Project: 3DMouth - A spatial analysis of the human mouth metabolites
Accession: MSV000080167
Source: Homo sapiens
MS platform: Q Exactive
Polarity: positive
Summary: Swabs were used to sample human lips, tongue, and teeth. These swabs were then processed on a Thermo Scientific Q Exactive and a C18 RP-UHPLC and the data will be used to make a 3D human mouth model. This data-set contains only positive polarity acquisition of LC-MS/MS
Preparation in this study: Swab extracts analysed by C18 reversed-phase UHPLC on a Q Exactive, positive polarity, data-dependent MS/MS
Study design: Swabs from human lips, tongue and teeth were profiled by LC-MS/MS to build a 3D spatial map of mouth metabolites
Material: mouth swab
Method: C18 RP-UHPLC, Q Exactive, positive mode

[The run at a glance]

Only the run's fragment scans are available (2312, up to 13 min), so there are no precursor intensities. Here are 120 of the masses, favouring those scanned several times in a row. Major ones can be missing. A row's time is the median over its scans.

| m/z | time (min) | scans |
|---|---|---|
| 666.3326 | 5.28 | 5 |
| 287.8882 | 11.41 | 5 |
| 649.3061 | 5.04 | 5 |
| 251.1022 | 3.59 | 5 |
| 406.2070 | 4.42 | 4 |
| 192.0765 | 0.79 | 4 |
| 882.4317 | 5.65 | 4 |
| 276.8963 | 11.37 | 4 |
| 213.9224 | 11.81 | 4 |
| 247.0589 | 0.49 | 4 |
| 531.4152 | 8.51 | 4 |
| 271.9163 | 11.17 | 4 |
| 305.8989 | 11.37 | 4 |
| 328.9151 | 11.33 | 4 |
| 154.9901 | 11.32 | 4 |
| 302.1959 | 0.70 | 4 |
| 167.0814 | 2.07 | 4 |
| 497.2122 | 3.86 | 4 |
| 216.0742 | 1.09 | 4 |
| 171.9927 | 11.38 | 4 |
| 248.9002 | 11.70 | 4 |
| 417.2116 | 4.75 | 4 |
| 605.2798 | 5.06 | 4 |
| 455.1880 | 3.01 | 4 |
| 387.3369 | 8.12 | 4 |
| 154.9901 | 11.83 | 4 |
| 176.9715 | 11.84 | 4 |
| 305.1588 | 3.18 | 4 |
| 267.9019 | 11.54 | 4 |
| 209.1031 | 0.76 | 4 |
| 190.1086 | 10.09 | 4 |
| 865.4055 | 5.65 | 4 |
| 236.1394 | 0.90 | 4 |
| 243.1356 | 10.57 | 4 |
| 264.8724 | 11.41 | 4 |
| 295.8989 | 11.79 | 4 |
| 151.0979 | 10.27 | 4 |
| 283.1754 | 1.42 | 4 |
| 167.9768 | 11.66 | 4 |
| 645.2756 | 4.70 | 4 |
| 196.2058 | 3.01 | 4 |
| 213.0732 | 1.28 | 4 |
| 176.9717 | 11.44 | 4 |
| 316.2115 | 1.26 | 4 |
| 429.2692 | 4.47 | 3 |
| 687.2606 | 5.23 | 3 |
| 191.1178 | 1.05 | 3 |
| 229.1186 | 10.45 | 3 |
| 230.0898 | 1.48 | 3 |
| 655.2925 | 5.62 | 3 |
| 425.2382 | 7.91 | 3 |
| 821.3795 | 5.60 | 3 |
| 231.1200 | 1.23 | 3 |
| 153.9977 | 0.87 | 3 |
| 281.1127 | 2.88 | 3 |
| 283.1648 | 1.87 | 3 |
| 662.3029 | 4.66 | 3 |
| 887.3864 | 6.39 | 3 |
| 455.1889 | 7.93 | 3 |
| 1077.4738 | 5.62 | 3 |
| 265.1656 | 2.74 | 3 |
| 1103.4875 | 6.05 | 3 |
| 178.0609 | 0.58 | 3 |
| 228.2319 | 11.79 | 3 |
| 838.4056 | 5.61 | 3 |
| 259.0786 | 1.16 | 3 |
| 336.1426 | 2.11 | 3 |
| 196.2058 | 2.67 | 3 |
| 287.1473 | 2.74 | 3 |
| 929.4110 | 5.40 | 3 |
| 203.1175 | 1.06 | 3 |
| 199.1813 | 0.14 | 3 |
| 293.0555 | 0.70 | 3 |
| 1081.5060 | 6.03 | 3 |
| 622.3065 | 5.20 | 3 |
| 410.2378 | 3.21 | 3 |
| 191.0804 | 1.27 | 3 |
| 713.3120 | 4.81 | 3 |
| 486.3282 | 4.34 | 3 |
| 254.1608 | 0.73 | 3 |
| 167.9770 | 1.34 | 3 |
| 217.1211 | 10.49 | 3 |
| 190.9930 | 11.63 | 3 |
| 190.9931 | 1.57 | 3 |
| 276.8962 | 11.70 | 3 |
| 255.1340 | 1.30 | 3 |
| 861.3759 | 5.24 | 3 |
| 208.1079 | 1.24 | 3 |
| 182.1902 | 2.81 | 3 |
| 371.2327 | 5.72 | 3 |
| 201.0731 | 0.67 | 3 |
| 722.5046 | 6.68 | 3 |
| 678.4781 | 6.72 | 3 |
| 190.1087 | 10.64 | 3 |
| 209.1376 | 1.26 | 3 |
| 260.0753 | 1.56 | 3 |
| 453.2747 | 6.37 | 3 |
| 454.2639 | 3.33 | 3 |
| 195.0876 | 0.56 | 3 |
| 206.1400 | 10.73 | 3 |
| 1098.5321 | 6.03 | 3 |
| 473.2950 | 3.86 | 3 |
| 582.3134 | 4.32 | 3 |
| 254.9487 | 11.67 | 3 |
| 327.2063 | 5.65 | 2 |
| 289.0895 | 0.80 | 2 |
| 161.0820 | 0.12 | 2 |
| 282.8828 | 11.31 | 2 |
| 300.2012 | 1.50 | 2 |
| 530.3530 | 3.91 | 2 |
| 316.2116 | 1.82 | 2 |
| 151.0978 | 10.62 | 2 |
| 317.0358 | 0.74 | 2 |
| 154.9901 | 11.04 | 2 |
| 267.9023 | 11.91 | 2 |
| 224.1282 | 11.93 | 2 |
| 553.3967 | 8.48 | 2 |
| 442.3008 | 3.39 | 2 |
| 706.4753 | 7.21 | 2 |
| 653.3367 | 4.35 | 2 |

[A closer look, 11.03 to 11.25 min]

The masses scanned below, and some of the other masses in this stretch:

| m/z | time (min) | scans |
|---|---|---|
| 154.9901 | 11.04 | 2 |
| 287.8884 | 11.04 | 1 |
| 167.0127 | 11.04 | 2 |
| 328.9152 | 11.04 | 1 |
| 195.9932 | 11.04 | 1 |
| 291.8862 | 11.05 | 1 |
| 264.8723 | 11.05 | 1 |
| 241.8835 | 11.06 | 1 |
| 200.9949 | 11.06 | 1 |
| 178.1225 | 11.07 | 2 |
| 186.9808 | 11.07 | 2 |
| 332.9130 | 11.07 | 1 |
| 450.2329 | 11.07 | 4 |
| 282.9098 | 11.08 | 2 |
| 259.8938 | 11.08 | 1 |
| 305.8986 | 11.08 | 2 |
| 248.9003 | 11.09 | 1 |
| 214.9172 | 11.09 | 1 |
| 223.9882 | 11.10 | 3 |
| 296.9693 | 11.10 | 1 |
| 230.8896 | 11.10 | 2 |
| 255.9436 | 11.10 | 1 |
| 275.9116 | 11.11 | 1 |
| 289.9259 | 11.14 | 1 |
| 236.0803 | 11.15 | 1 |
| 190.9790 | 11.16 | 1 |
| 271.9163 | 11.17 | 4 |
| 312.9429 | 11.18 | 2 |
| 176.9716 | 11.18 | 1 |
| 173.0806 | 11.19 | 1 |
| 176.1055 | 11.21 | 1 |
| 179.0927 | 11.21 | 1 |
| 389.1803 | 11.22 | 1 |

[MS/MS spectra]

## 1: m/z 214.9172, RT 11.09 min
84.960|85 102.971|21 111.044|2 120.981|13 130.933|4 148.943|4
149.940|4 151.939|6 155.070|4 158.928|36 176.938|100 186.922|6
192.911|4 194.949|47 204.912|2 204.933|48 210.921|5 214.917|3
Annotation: Reads as inorganic or metal-containing ion. (p = 0.80)

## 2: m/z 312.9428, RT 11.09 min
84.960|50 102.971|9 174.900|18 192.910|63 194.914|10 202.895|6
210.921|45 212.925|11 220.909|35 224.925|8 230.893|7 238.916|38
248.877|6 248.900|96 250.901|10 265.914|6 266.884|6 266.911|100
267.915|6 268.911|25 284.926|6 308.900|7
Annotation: Reads as inorganic or metal-containing ion. (p = 0.80)

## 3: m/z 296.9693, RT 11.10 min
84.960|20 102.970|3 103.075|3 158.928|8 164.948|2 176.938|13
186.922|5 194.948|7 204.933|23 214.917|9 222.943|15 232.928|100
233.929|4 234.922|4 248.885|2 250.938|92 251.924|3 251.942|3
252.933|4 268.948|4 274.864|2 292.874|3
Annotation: Reads as inorganic or metal-containing ion. (p = 0.80)

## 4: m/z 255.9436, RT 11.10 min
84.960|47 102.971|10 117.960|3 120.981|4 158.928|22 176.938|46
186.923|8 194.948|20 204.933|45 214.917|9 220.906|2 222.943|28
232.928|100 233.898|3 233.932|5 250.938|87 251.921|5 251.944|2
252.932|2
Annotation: Reads as inorganic or metal-containing ion. (p = 0.80)

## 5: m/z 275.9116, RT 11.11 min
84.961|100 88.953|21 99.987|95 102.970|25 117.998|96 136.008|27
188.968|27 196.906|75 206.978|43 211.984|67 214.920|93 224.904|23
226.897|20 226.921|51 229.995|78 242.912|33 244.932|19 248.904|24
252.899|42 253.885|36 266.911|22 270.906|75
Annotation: Reads as inorganic or metal-containing ion. (p = 0.80)

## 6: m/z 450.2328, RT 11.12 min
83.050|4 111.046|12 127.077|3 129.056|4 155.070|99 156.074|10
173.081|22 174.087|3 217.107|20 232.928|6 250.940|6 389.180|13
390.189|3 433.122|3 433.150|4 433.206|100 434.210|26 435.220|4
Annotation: [M+NH4]+ of C20H32O10, probably 1,4,7,14,17,20-hexaoxacyclohexacosane-8,13,21,26-tetrone, O=C1CCCCC(=O)OCCOCCOC(=O)CCCCC(=O)OCCOCCO1. (p = 0.74).
Chance of each structure for C20H32O10 [M+NH4]+: 1,4,7,14,17,20-hexaoxacyclohexacosane-8,13,21,26-tetrone, O=C1CCCCC(=O)OCCOCCOC(=O)CCCCC(=O)OCCOCCO1: 74%; none of these: 26%
Peak formulas, by exact mass: 83.050 C5H7O+; 111.046 C6H7O2+; 173.081 C8H13O4+; 217.107 C10H17O5+; 389.180 C18H29O9+ (C2H7NO lost); 433.206 C20H33O10+ (NH3 lost)

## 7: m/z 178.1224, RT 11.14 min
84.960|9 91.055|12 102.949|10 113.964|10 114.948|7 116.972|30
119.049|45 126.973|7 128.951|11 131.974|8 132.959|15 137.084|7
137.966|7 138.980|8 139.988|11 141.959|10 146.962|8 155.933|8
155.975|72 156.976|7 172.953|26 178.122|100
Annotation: Ion formula probably C11H16NO+. Much of the strong signal is not assigned to this ion.

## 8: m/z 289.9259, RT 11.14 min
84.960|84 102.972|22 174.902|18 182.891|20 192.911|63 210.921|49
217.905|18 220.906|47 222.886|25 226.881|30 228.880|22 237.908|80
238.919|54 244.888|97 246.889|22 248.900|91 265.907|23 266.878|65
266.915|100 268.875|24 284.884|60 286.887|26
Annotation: Reads as inorganic or metal-containing ion. (p = 0.80)

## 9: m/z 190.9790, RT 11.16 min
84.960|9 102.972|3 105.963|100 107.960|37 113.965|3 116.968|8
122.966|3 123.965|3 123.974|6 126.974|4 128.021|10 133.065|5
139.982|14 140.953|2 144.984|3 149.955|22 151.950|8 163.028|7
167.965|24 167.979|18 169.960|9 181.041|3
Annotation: Reads as inorganic or metal-containing ion. (p = 0.80)

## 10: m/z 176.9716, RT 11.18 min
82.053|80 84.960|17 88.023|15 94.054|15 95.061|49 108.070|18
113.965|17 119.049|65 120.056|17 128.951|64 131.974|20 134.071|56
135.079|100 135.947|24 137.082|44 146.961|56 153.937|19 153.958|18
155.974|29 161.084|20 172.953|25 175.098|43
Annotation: Reads as inorganic or metal-containing ion. A better scan would help confirm this. (p = 0.78)

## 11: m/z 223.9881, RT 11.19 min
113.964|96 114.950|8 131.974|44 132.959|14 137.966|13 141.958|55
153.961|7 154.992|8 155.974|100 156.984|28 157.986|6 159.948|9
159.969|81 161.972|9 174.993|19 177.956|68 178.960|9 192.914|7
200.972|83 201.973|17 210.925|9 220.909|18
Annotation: Reads as inorganic or metal-containing ion. (p = 0.80)

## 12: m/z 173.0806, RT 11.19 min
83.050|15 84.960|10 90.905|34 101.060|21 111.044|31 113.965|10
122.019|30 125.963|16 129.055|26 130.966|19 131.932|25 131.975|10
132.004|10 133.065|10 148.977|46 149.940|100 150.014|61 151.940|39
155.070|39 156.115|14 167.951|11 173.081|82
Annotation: Ion formula probably C8H13O4+. May be an in-source fragment. Much of the strong signal is not assigned to this ion.

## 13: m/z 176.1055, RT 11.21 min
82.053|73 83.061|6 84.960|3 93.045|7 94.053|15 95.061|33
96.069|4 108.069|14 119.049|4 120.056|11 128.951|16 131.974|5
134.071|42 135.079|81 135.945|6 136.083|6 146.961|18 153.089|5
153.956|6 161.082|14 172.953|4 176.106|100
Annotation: Fragments with one fitting formula: 83.061 C4H7N2+. No confident formula. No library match.

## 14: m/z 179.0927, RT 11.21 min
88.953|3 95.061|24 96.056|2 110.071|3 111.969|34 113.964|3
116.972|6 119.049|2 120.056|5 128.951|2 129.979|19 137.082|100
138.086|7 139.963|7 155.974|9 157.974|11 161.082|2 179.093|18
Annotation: Ion formula probably C8H11N4O+. A better scan would help confirm this. (p = 0.78).
Peak formulas, by exact mass: 95.061 C5H7N2+ (C3H4N2O lost); 120.056 C6H6N3+ (C2H5NO lost); 137.082 C6H9N4+ (C2H2O lost); 179.093 precursor

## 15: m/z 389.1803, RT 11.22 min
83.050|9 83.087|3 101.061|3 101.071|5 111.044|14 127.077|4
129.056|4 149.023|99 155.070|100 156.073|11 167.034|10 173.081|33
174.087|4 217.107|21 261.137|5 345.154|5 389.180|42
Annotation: Tentatively 1,4,7,14,17-pentaoxacyclotricosane-8,13,18,23-tetrone, O=C1CCCCC(=O)OCCOC(=O)CCCCC(=O)OCCOCCO1 (C18H28O9, [M+H]+). (p = 0.65).
Chance of each structure for C18H28O9 [M+H]+: 1,4,7,14,17-pentaoxacyclotricosane-8,13,18,23-tetrone, O=C1CCCCC(=O)OCCOC(=O)CCCCC(=O)OCCOCCO1: 65%; none of these: 35%
Peak formulas, by exact mass: 83.050 C5H7O+; 111.044 C6H7O2+; 129.056 C6H9O3+; 149.023 C8H5O3+; 167.034 C8H7O4+; 173.081 C8H13O4+; 217.107 C10H17O5+ (C8H12O4 lost); 345.154 C16H25O8+ (C2H4O lost); 389.180 precursor

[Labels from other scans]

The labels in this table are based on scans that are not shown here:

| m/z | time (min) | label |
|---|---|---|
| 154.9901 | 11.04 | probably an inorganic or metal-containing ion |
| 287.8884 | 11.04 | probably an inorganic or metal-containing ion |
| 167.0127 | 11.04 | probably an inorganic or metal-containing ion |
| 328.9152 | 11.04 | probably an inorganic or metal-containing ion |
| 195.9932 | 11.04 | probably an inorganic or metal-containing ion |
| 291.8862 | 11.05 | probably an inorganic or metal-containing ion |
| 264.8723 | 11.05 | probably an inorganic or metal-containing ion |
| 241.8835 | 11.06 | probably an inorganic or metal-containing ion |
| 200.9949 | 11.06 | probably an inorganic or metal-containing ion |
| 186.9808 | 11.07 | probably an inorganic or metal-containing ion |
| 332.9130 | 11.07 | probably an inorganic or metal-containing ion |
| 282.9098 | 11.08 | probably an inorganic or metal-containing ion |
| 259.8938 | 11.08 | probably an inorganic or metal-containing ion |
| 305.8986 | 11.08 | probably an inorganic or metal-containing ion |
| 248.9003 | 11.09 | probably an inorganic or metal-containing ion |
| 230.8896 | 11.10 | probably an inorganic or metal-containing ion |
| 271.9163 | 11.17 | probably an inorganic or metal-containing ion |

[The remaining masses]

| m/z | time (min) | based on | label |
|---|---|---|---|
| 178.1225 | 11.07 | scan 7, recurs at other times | tentatively C11H16NO+ (the spectrum may be mixed) (perhaps background, or a peak's tail) |
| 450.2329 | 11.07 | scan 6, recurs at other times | likely 1,4,7,14,17,20-hexaoxacyclohexacosane-8,13,21,26-tetrone, C20H32O10 [M+NH4]+, usually a lab contaminant (perhaps background, or a peak's tail) |
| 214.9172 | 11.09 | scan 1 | probably an inorganic or metal-containing ion |
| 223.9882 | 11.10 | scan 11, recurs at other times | probably an inorganic or metal-containing ion (perhaps background, or a peak's tail) |
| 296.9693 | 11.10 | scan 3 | probably an inorganic or metal-containing ion |
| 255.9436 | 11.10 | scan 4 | probably an inorganic or metal-containing ion |
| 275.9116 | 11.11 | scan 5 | probably an inorganic or metal-containing ion |
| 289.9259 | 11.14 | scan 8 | probably an inorganic or metal-containing ion |
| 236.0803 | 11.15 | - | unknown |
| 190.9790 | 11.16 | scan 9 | probably an inorganic or metal-containing ion |
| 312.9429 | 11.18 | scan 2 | probably an inorganic or metal-containing ion |
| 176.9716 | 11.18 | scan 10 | probably an inorganic or metal-containing ion |
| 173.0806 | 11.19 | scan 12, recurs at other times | tentatively C8H13O4+ (the spectrum may be mixed) (perhaps background, or a peak's tail) |
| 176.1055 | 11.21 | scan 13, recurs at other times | unknown (perhaps background, or a peak's tail) |
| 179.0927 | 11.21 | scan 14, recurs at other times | tentatively C8H11N4O+ (perhaps background, or a peak's tail) |
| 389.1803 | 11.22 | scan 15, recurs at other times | tentatively 1,4,7,14,17-pentaoxacyclotricosane-8,13,18,23-tetrone, C18H28O9 [M+H]+, usually a lab contaminant (perhaps background, or a peak's tail) |